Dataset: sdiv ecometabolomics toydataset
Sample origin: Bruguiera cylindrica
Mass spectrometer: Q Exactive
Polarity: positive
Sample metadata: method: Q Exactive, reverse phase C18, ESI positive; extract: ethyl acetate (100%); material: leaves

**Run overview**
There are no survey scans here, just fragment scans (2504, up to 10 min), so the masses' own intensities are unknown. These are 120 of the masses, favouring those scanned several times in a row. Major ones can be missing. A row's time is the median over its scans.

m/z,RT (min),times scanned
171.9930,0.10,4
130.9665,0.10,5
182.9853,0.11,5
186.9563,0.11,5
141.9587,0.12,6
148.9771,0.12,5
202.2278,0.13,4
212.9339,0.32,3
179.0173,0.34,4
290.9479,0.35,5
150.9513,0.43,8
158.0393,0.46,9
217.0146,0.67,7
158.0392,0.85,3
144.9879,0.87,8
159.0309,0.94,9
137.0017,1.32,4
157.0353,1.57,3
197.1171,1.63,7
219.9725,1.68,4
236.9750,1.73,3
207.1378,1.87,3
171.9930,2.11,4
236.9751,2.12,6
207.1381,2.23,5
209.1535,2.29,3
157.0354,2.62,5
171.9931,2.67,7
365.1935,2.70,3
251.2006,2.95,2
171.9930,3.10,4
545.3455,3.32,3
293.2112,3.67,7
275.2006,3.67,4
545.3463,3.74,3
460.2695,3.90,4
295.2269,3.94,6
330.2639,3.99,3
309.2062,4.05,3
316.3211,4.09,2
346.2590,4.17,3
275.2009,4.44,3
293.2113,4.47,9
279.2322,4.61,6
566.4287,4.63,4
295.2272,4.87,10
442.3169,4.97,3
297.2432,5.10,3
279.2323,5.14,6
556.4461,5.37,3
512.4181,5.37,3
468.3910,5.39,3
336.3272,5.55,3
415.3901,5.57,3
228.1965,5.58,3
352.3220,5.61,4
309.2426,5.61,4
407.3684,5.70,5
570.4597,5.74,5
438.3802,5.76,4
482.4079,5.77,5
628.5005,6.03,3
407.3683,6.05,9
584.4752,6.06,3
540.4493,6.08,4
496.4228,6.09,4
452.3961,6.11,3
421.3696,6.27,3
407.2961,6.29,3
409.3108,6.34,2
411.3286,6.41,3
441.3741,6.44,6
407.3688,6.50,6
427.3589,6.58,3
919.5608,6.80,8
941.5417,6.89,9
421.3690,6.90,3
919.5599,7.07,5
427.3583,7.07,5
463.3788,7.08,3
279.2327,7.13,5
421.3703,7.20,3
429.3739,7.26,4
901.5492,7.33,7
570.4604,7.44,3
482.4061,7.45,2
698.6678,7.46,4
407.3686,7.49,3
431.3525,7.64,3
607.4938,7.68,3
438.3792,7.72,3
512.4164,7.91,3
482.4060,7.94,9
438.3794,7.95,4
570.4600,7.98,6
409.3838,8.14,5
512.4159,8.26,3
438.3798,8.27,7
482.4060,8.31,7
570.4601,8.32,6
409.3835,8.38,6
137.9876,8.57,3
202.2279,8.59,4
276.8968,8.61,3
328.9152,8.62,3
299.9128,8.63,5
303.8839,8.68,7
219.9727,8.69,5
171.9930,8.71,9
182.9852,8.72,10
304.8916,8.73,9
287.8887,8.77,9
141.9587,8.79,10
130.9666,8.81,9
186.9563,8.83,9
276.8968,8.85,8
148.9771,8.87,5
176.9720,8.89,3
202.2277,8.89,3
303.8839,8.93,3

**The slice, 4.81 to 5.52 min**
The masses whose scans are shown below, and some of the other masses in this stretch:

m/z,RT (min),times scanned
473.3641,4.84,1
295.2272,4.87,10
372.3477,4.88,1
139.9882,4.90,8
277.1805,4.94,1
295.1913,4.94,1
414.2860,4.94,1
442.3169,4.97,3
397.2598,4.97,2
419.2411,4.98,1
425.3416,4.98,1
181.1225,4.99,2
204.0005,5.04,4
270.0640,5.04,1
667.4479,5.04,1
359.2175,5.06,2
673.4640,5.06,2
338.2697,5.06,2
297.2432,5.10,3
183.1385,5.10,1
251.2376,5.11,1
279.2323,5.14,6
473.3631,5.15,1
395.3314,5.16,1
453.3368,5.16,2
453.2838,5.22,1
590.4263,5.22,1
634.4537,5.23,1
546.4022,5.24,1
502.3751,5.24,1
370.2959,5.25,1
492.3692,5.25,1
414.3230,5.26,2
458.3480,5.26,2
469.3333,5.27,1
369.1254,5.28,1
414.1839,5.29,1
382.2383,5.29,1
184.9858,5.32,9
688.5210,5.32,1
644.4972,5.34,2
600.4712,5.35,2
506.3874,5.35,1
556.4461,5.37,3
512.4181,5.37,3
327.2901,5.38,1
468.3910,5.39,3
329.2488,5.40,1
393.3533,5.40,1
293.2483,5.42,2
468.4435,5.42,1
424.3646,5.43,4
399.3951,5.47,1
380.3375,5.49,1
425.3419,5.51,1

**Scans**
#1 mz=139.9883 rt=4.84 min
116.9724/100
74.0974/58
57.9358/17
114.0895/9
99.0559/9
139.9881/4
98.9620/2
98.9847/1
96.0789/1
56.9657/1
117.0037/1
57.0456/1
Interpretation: Likely inorganic or metal-containing ion. This scan alone may not settle the call. Estimated probability 0.77.

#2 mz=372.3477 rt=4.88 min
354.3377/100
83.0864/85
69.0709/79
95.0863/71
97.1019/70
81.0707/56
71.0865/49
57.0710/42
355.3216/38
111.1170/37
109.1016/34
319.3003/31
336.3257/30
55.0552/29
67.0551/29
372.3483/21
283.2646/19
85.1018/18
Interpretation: The ion is C22H46NO3+. Estimated probability 0.99.
Annotated peaks:
  55.0552 C4H7+
  57.0710 C4H9+
  67.0551 C5H7+
  69.0709 C5H9+
  71.0865 C5H11+
  81.0707 C6H9+
  83.0864 C6H11+
  85.1018 C6H13+
  95.0863 C7H11+
  97.1019 C7H13+
  109.1016 C8H13+
  111.1170 C8H15+
  283.2646 C18H35O2+ (loss of C4H11NO)
  319.3003 C22H39O+ (loss of 2 H2O + NH3)
  336.3257 C22H42NO+ (loss of 2 H2O)
  354.3377 C22H44NO2+ (loss of H2O)
  355.3216 C22H43O3+ (loss of NH3)
  372.3483 precursor

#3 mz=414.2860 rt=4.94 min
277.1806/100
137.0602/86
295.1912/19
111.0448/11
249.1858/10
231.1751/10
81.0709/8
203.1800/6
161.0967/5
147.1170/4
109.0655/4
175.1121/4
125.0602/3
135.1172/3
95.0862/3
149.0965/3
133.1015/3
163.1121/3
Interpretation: Best ion formula, uncertain: C22H40NO6+. This scan alone may not settle the call. Estimated probability 0.75.
Annotated peaks:
  81.0709 C6H9+
  111.0448 C6H7O2+
  137.0602 C8H9O2+
  161.0967 C11H13O+
  203.1800 C15H23+
  249.1858 C16H25O2+
  295.1912 C17H27O4+

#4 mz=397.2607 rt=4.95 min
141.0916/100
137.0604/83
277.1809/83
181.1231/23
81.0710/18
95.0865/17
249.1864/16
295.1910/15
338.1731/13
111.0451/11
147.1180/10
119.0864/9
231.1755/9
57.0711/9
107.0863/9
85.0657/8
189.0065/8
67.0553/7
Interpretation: C22H37O6+; most likely C22H36O6 as [M+H]+. No structure assigned. Estimated probability 0.77.
Annotated peaks:
  57.0711 C4H9+
  67.0553 C5H7+
  81.0710 C6H9+
  85.0657 C5H9O+
  95.0865 C7H11+
  107.0863 C8H11+
  111.0451 C6H7O2+
  119.0864 C9H11+
  137.0604 C8H9O2+
  141.0916 C8H13O2+
  147.1180 C11H15+
  181.1231 C11H17O2+
  231.1755 C16H23O+
  249.1864 C16H25O2+
  277.1809 C17H25O3+
  295.1910 C17H27O4+

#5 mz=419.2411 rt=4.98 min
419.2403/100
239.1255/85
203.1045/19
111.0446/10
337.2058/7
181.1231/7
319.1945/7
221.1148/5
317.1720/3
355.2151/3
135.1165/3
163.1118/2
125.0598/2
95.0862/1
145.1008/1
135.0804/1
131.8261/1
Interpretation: Appears at about the same time as scan 4, and the two masses fit one molecule, C22H36O6, as [M+H]+ there and [M+Na]+ here. So this ion is probably C22H36NaO6+.
Annotated peaks:
  111.0446 C6H7O2+
  181.1231 C11H17O2+
  203.1045 C11H16NaO2+
  221.1148 C11H18NaO3+
  239.1255 C11H20NaO4+
  317.1720 C17H26NaO4+
  419.2403 precursor

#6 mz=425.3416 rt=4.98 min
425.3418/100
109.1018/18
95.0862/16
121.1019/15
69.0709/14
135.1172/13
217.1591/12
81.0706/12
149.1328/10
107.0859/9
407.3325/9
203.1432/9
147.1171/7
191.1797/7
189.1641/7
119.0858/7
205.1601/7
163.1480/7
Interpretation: The ion is C29H45O2+. Estimated probability 0.90.
Annotated peaks:
  69.0709 C5H9+
  81.0706 C6H9+
  95.0862 C7H11+
  107.0859 C8H11+
  109.1018 C8H13+
  119.0858 C9H11+
  135.1172 C10H15+
  147.1171 C11H15+
  149.1328 C11H17+
  163.1480 C12H19+
  189.1641 C14H21+
  191.1797 C14H23+
  203.1432 C14H19O+
  205.1601 C14H21O+
  217.1591 C15H21O+
  407.3325 C29H43O+ (loss of H2O)
  425.3418 precursor

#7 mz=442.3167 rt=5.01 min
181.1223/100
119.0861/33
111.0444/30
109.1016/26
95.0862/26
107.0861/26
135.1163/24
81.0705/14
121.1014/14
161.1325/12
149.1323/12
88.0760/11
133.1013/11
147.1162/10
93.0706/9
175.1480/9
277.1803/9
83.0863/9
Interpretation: C24H44NO6+; most likely C24H40O6 as [M+NH4]+. No structure assigned. Estimated probability 0.90.
Annotated peaks:
  81.0705 C6H9+
  83.0863 C6H11+
  93.0706 C7H9+
  95.0862 C7H11+
  107.0861 C8H11+
  109.1016 C8H13+
  111.0444 C6H7O2+
  119.0861 C9H11+
  133.1013 C10H13+
  149.1323 C11H17+
  161.1325 C12H17+
  175.1480 C13H19+
  181.1223 C11H17O2+

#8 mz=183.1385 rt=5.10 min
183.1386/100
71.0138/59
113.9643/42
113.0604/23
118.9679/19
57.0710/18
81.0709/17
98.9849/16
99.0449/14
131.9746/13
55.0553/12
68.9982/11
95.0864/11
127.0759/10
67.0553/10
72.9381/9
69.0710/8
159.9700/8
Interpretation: C11H19O2+; most likely C11H18O2 as [M+H]+. No structure assigned. Estimated probability 0.77.
Annotated peaks:
  55.0553 C4H7+
  57.0710 C4H9+
  67.0553 C5H7+
  68.9982 C3HO2+
  69.0710 C5H9+
  71.0138 C3H3O2+
  81.0709 C6H9+
  95.0864 C7H11+ (loss of C4H8O2)
  99.0449 C5H7O2+ (loss of C6H12)
  113.0604 C6H9O2+ (loss of C5H10)
  127.0759 C7H11O2+ (loss of C4H8)
  183.1386 precursor

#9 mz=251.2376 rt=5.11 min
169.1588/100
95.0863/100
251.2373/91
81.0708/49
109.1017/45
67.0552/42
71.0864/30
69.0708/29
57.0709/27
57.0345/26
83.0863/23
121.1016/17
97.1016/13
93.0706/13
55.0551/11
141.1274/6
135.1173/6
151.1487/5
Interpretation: The ion is C17H31O+. Estimated probability 1.00. Likely class: Organooxygen compounds.
Annotated peaks:
  55.0551 C4H7+
  57.0345 C3H5O+
  57.0709 C4H9+
  67.0552 C5H7+
  69.0708 C5H9+
  71.0864 C5H11+
  81.0708 C6H9+
  83.0863 C6H11+
  93.0706 C7H9+
  95.0863 C7H11+
  97.1016 C7H13+
  109.1017 C8H13+
  135.1173 C10H15+
  141.1274 C9H17O+
  151.1487 C11H19+
  169.1588 C11H21O+ (loss of C6H10)
  251.2373 precursor

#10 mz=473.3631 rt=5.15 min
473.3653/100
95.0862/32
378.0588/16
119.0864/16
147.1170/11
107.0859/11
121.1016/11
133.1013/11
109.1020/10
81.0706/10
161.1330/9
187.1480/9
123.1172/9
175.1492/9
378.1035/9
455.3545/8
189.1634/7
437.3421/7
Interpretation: C30H49O4+; most likely C30H48O4 as [M+H]+. No structure assigned. Estimated probability 0.87.
Annotated peaks:
  81.0706 C6H9+
  95.0862 C7H11+
  107.0859 C8H11+
  109.1020 C8H13+
  119.0864 C9H11+
  123.1172 C9H15+
  133.1013 C10H13+
  147.1170 C11H15+
  161.1330 C12H17+
  175.1492 C13H19+
  187.1480 C14H19+
  437.3421 C30H45O2+ (loss of 2 H2O)
  455.3545 C30H47O3+ (loss of H2O)
  473.3653 precursor
Structure candidates for C30H48O4 [M+H]+, most likely first:
  CC1(C)CC(O)C2(C)CCC3(C)C(=CC(=O)C4C5(C)CCC(O)C(C)(CO)C5CCC43C)C2C1, p=0.07
  CC1(C)CCC2(CO)CCC3(C)C(=CC(=O)C4C5(C)CCC(O)C(C)(CO)C5CCC43C)C2C1, p=0.05
  Lycernuic ketone c, CC12CCC3C(C)(CO)C(O)CCC3(C)C1CCC1C(=CC(=O)C3C(C)(C)C(O)CCC13C)C2, p=0.05
  something else, p=0.83

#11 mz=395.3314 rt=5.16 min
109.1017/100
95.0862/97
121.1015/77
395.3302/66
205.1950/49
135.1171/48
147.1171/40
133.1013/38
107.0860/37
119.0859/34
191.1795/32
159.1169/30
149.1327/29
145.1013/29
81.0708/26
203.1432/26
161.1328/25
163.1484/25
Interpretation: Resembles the [M+H-H2O]+ spectrum of Beta-Boswellic acid (CC1CCC2(C)CCC3(C)C(=CCC4C5(C)CCC(O)C(C)(C(=O)O)C5CCC43C)C2C1C, m/z 439.3571); the precursor differs by -C2H4O. That gives C28H43O+. The formula is firmer than the structure.
Annotated peaks:
  81.0708 C6H9+
  95.0862 C7H11+
  107.0860 C8H11+
  109.1017 C8H13+
  119.0859 C9H11+
  133.1013 C10H13+
  135.1171 C10H15+
  145.1013 C11H13+
  147.1171 C11H15+
  149.1327 C11H17+
  159.1169 C12H15+
  161.1328 C12H17+
  163.1484 C12H19+
  191.1795 C14H23+
  203.1432 C14H19O+
  205.1950 C15H25+
  395.3302 precursor

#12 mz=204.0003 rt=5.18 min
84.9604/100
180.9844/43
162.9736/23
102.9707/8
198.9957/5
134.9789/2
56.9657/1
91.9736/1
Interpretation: Likely inorganic or metal-containing ion. Estimated probability 0.80.

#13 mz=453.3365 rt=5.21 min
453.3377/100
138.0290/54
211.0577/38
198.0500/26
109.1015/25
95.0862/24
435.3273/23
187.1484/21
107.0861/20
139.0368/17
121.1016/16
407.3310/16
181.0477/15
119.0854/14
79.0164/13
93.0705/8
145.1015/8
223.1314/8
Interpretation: Best ion formula, uncertain: C30H45O3+. Estimated probability 0.63.
Annotated peaks:
  93.0705 C7H9+
  95.0862 C7H11+
  107.0861 C8H11+
  109.1015 C8H13+
  119.0854 C9H11+
  145.1015 C11H13+
  187.1484 C14H19+
  407.3310 C29H43O+ (loss of CH2O2)
  435.3273 C30H43O2+ (loss of H2O)
  453.3377 precursor

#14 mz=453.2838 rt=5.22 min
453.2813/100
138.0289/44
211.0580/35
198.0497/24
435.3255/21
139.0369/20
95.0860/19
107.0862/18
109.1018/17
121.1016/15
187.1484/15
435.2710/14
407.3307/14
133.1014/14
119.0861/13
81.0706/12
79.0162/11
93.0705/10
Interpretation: C23H42NaO7+; most likely C23H42O7 as [M+Na]+. No structure assigned. This scan alone may not settle the call. Estimated probability 0.84.
Annotated peaks:
  79.0162 C3H4NaO+
  81.0706 C6H9+
  93.0705 C7H9+
  95.0860 C7H11+
  107.0862 C8H11+
  109.1018 C8H13+
  119.0861 C9H11+
  133.1014 C10H13+
  139.0369 C5H8NaO3+
  187.1484 C14H19+
  211.0580 C8H12NaO5+
  435.2710 C23H40NaO6+ (loss of H2O)
  453.2813 precursor

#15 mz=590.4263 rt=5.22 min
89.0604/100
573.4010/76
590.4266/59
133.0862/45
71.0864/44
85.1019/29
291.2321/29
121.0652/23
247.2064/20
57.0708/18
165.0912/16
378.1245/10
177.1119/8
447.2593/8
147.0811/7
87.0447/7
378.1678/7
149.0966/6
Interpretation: Tentatively CCCCCCCCCc1ccc(OCCOCCOCCOCCOCCOCCOCCOCCO)cc1 or a related isomer (C31H56O9, [M+NH4]+). Estimated probability 0.52.
Annotated peaks:
  57.0708 C4H9+
  71.0864 C5H11+
  85.1019 C6H13+
  87.0447 C4H7O2+
  121.0652 C8H9O+
  147.0811 C10H11O+
  149.0966 C10H13O+
  165.0912 C10H13O2+
  247.2064 C17H27O+
  291.2321 C19H31O2+
  447.2593 C22H39O9+
  573.4010 C31H57O9+ (loss of NH3)
  590.4266 precursor
Structure candidates for C31H56O9 [M+NH4]+, most likely first:
  CCCCCCCCCc1ccc(OCCOCCOCCOCCOCCOCCOCCOCCO)cc1, p=0.42
  CCCCCCC(C)(C)c1ccc(OCCOCCOCCOCCOCCOCCOCCOCCO)cc1, p=0.07
  CCC(C)CCC(CC)c1ccc(OCCOCCOCCOCCOCCOCCOCCOCCO)cc1, p=0.03
  something else, p=0.48

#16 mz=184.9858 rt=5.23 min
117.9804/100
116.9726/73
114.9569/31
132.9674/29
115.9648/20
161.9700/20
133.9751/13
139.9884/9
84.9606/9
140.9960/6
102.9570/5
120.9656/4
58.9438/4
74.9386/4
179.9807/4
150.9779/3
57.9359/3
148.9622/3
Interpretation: Likely inorganic or metal-containing ion. Estimated probability 0.80.

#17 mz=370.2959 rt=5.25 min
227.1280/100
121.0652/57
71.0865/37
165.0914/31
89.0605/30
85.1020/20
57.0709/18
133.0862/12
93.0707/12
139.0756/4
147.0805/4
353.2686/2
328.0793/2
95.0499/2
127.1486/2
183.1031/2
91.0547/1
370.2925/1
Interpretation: C21H40NO4+; most likely C21H36O4 as [M+NH4]+. No structure assigned. Estimated probability 0.97.
Annotated peaks:
  57.0709 C4H9+
  71.0865 C5H11+
  85.1020 C6H13+
  93.0707 C7H9+
  121.0652 C8H9O+
  139.0756 C8H11O2+
  165.0914 C10H13O2+
  227.1280 C12H19O4+
  370.2925 precursor
Structure candidates for C21H36O4 [M+NH4]+, most likely first:
  CCCCCCC(C)(C)c1ccc(OCCOCCOCCO)cc1, p=0.29
  something else, p=0.71

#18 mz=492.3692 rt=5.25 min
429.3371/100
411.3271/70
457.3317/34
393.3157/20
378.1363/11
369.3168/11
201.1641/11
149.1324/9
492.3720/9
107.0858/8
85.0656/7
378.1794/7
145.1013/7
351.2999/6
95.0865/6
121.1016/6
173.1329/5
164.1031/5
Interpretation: C29H50NO5+; most likely C29H46O5 as [M+NH4]+. No structure assigned. Estimated probability 0.94.
Annotated peaks:
  85.0656 C5H9O+
  95.0865 C7H11+
  107.0858 C8H11+
  145.1013 C11H13+
  149.1324 C11H17+
  173.1329 C13H17+
  201.1641 C15H21+
  369.3168 C26H41O+
  393.3157 C28H41O+
  411.3271 C28H43O2+
  429.3371 C28H45O3+ (loss of CH5NO2)
  457.3317 C29H45O4+ (loss of H2O + NH3)
  492.3720 precursor

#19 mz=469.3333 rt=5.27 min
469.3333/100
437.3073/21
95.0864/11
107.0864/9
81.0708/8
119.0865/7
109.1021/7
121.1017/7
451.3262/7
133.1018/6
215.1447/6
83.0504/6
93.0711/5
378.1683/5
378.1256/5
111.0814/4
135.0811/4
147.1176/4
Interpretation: The ion is C30H45O4+. Estimated probability 0.98.
Annotated peaks:
  81.0708 C6H9+
  83.0504 C5H7O+
  93.0711 C7H9+
  95.0864 C7H11+
  107.0864 C8H11+
  109.1021 C8H13+
  111.0814 C7H11O+
  119.0865 C9H11+
  133.1018 C10H13+
  135.0811 C9H11O+
  147.1176 C11H15+
  215.1447 C15H19O+
  437.3073 C29H41O3+ (loss of CH4O)
  469.3333 precursor

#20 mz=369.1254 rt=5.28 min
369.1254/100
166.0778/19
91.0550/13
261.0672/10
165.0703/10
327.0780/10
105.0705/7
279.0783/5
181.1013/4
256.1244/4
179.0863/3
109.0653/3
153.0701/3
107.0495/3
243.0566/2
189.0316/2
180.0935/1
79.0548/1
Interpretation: The ion is C21H22O4P+. Estimated probability 1.00.
Annotated peaks:
  79.0548 C6H7+
  91.0550 C7H7+
  105.0705 C8H9+
  107.0495 C7H7O+
  109.0653 C7H9O+
  153.0701 C12H9+
  165.0703 C13H9+
  166.0778 C13H10+•
  179.0863 C14H11+
  181.1013 C14H13+
  189.0316 C7H10O4P+
  256.1244 C20H16+•
  261.0672 C14H14O3P+
  279.0783 C14H16O4P+ (loss of C7H6)
  327.0780 C18H16O4P+ (loss of C3H6)
  369.1254 precursor

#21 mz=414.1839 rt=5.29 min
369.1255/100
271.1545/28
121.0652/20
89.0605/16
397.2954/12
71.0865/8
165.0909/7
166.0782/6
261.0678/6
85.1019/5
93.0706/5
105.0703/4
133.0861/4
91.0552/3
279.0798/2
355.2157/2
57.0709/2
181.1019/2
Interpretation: Small ions: 89.0605 C4H9O2+, 85.1019 C6H13+, 71.0865 C5H11+. Commonly read as 89.0605 (polyethylene glycol unit), though other structures fit. No confident formula. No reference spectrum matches.

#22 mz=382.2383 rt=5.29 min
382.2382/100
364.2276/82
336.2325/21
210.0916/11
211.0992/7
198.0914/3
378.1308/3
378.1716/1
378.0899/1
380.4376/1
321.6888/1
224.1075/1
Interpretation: C24H32NO3+; most likely C24H31NO3 as [M+H]+. No structure assigned. Estimated probability 0.94. Likely class: Indoles and derivatives.
Annotated peaks:
  198.0914 C13H12NO+
  210.0916 C14H12NO+
  336.2325 C23H30NO+ (loss of CH2O2)
  364.2276 C24H30NO2+ (loss of H2O)
  382.2382 precursor
Structure candidates for C24H31NO3 [M+H]+, most likely first:
  Cc1c(O)cc2c([nH]c3ccccc32)c1CCCCCCCCCCC(=O)O (in silico), p=0.20
  O=C1C=CC(=CC=C2C=CN(CCCCCCCCCCC(=O)O)C=C2)C=C1 (in silico), p=0.03
  something else, p=0.77

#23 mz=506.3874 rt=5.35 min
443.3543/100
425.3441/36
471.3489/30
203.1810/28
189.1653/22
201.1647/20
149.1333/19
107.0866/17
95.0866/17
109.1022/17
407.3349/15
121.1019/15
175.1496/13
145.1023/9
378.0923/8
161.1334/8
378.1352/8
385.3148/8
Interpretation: C30H52NO5+; most likely C30H48O5 as [M+NH4]+. No structure assigned. Estimated probability 0.99.
Annotated peaks:
  95.0866 C7H11+
  107.0866 C8H11+
  109.1022 C8H13+
  145.1023 C11H13+
  149.1333 C11H17+
  161.1334 C12H17+
  175.1496 C13H19+
  189.1653 C14H21+
  201.1647 C15H21+
  203.1810 C15H23+
  425.3441 C29H45O2+
  443.3543 C29H47O3+ (loss of CH5NO2)
  471.3489 C30H47O4+ (loss of H2O + NH3)

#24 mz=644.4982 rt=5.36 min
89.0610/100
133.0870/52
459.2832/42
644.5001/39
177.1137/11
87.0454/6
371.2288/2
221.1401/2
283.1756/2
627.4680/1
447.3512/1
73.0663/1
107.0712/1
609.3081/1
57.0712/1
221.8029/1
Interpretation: C32H70NO11+; most likely C32H66O11 as [M+NH4]+. No structure assigned. Estimated probability 0.90. Likely class: Organooxygen compounds.
Annotated peaks:
  87.0454 C4H7O2+
  89.0610 C4H9O2+
  133.0870 C6H13O3+
  177.1137 C8H17O4+
  459.2832 C20H43O11+
  644.5001 precursor
Structure candidates for C32H66O11 [M+NH4]+, most likely first:
  CCCCCCCCCCCCOCCOCCOCCOCCOCCOCCOCCOCCOCCOCCO, p=0.37
  CC(C)CC(C)CC(CC(C)C)OCCOCCOCCOCCOCCOCCOCCOCCOCCOCCO, p=0.06
  CCCCCCCCCCC(C)OCCOCCOCCOCCOCCOCCOCCOCCOCCOCCO (in silico), p=0.04
  something else, p=0.53

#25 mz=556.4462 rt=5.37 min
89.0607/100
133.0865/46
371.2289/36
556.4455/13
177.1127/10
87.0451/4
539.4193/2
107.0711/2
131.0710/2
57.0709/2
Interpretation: C28H62NO9+; most likely C28H58O9 as [M+NH4]+. No structure assigned. Estimated probability 0.98.
Annotated peaks:
  87.0451 C4H7O2+
  89.0607 C4H9O2+
  133.0865 C6H13O3+
  177.1127 C8H17O4+
  371.2289 C16H35O9+
  556.4455 precursor
Structure candidates for C28H58O9 [M+NH4]+, most likely first:
  Octaethylene glycol monododecyl ether, CCCCCCCCCCCCOCCOCCOCCOCCOCCOCCOCCOCCO, p=0.54
  something else, p=0.46

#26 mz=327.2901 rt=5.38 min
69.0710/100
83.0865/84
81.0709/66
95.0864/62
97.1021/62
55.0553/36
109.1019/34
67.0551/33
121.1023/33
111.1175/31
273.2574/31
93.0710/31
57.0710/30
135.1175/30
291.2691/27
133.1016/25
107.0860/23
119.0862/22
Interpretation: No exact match. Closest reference: Methyl 12-hydroxyoctadecanoate, CCCCCCC(O)CCCCCCCCCCC(=O)OC ([M+H]+ 315.2894), shifted by +12.0000 (+C). Ion C20H39O3+, neutral C20H38O3. The link is tentative.
Annotated peaks:
  55.0553 C4H7+
  57.0710 C4H9+
  67.0551 C5H7+
  69.0710 C5H9+
  81.0709 C6H9+
  83.0865 C6H11+
  93.0710 C7H9+
  95.0864 C7H11+
  97.1021 C7H13+
  107.0860 C8H11+
  109.1019 C8H13+
  111.1175 C8H15+
  119.0862 C9H11+
  133.1016 C10H13+
  135.1175 C10H15+

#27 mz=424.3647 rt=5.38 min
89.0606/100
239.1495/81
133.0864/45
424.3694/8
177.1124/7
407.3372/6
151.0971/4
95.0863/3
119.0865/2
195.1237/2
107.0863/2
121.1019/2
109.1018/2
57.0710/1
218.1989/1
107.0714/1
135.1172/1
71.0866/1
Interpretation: Laureth-5, CCCCCCCCCCCCOCCOCCOCCOCCOCCO or a close isomer (C22H46O6, [M+NH4]+). Estimated probability 0.91.
Annotated peaks:
  151.0971 C6H15O4+
  239.1495 C10H23O6+
  407.3372 C22H47O6+ (loss of NH3)
  424.3694 precursor
Structure candidates for C22H46O6 [M+NH4]+, most likely first:
  Laureth-5, CCCCCCCCCCCCOCCOCCOCCOCCOCCO, p=0.45
  something else, p=0.55

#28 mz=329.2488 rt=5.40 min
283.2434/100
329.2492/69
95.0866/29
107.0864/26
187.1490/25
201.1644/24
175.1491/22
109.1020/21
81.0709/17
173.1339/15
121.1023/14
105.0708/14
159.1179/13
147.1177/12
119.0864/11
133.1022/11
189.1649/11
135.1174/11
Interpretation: The ion is C22H33O2+. Estimated probability 0.99.
Annotated peaks:
  81.0709 C6H9+
  95.0866 C7H11+
  105.0708 C8H9+
  107.0864 C8H11+
  109.1020 C8H13+
  119.0864 C9H11+
  133.1022 C10H13+
  135.1174 C10H15+
  147.1177 C11H15+
  159.1179 C12H15+
  173.1339 C13H17+
  175.1491 C13H19+
  187.1490 C14H19+
  189.1649 C14H21+
  201.1644 C15H21+
  283.2434 C21H31+ (loss of CH2O2)
  329.2492 precursor

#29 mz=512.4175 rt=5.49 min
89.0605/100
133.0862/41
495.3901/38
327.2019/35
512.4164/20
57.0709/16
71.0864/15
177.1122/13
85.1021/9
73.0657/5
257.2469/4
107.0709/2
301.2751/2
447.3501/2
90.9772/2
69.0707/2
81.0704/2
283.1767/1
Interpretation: Level 3: related to the [M+NH4]+ ion of Polidocanol, CCCCCCCCCCCCOCCOCCOCCOCCOCCOCCOCCOCCOCCO, with -C4H8O2 (-88.0524 Da). Formula C26H54O8, [M+NH4]+. Treat the relationship as a lead only.
Annotated peaks:
  57.0709 C4H9+
  69.0707 C5H9+
  71.0864 C5H11+
  73.0657 C4H9O+
  85.1021 C6H13+
  89.0605 C4H9O2+
  107.0709 C4H11O3+
  133.0862 C6H13O3+
  177.1122 C8H17O4+
  283.1767 C12H27O7+
  327.2019 C14H31O8+
  495.3901 C26H55O8+ (loss of NH3)
  512.4164 precursor

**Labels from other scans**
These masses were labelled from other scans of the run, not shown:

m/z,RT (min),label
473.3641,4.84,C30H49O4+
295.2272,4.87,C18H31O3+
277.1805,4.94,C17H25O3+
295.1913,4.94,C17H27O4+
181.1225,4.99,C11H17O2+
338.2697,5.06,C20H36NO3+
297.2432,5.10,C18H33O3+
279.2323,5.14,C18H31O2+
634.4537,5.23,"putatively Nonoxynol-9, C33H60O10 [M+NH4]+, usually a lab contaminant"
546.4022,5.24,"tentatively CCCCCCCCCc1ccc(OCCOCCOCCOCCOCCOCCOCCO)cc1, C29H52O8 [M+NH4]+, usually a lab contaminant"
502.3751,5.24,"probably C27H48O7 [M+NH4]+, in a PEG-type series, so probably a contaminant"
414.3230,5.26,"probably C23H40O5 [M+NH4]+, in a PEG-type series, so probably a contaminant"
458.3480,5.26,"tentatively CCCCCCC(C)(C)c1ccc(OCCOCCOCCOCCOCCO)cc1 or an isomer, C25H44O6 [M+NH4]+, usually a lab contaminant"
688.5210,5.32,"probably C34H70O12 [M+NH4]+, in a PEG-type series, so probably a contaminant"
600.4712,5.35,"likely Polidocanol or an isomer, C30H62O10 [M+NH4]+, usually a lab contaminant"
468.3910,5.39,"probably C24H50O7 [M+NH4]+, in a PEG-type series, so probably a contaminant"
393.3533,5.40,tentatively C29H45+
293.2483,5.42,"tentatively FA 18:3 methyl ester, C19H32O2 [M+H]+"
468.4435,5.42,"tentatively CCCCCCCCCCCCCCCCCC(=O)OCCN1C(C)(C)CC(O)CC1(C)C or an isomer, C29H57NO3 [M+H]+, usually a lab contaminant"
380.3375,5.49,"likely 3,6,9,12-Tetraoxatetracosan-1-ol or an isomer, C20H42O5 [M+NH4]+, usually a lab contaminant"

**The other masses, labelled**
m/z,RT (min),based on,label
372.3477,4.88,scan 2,C22H46NO3+
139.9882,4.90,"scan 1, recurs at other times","probably an inorganic or metal-containing ion (perhaps background, or a peak's tail)"
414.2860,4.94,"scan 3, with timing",probably [M+NH4]+ of the molecule that gives 397.2598 (C22H36O6)
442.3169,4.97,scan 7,probably C24H40O6 [M+NH4]+
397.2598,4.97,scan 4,probably C22H36O6 [M+H]+
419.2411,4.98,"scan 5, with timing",probably [M+Na]+ of the molecule that gives 397.2598 (C22H36O6)
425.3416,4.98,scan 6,C29H45O2+
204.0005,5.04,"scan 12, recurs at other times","probably an inorganic or metal-containing ion (perhaps background, or a peak's tail)"
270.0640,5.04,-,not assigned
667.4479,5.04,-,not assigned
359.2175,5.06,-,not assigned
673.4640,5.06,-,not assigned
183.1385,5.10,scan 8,probably C11H18O2 [M+H]+
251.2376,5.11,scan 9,C17H31O+
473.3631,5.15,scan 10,probably C30H48O4 [M+H]+
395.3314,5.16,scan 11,C28H43O+
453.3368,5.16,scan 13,tentatively C30H45O3+
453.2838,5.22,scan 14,probably C23H42O7 [M+Na]+
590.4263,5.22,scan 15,"tentatively CCCCCCCCCc1ccc(OCCOCCOCCOCCOCCOCCOCCOCCO)cc1 or an isomer, C31H56O9 [M+NH4]+, usually a lab contaminant"
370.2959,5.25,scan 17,"probably C21H36O4 [M+NH4]+, in a PEG-type series, so probably a contaminant"
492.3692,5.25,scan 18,probably C29H46O5 [M+NH4]+
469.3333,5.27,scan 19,C30H45O4+
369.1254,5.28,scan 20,C21H22O4P+
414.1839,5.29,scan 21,not assigned
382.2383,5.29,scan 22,probably C24H31NO3 [M+H]+
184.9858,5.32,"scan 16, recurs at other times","probably an inorganic or metal-containing ion (perhaps background, or a peak's tail)"
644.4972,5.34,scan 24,"probably C32H66O11 [M+NH4]+, in a PEG-type series, so probably a contaminant"
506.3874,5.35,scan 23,probably C30H48O5 [M+NH4]+
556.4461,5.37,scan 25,"probably C28H58O9 [M+NH4]+, in a PEG-type series, so probably a contaminant"
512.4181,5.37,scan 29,"probably C26H54O8 [M+NH4]+, in a PEG-type series, so probably a contaminant"
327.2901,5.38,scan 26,probably C20H38O3 [M+H]+
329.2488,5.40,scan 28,C22H33O2+
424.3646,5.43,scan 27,"Laureth-5 or an isomer, C22H46O6 [M+NH4]+, usually a lab contaminant"
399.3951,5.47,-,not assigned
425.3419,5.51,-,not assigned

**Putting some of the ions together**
- At 4.97 min, 3 masses probably come from one molecule, C22H36O6: 397.2598 [M+H]+, 419.2411 [M+Na]+ and 414.2860 [M+NH4]+.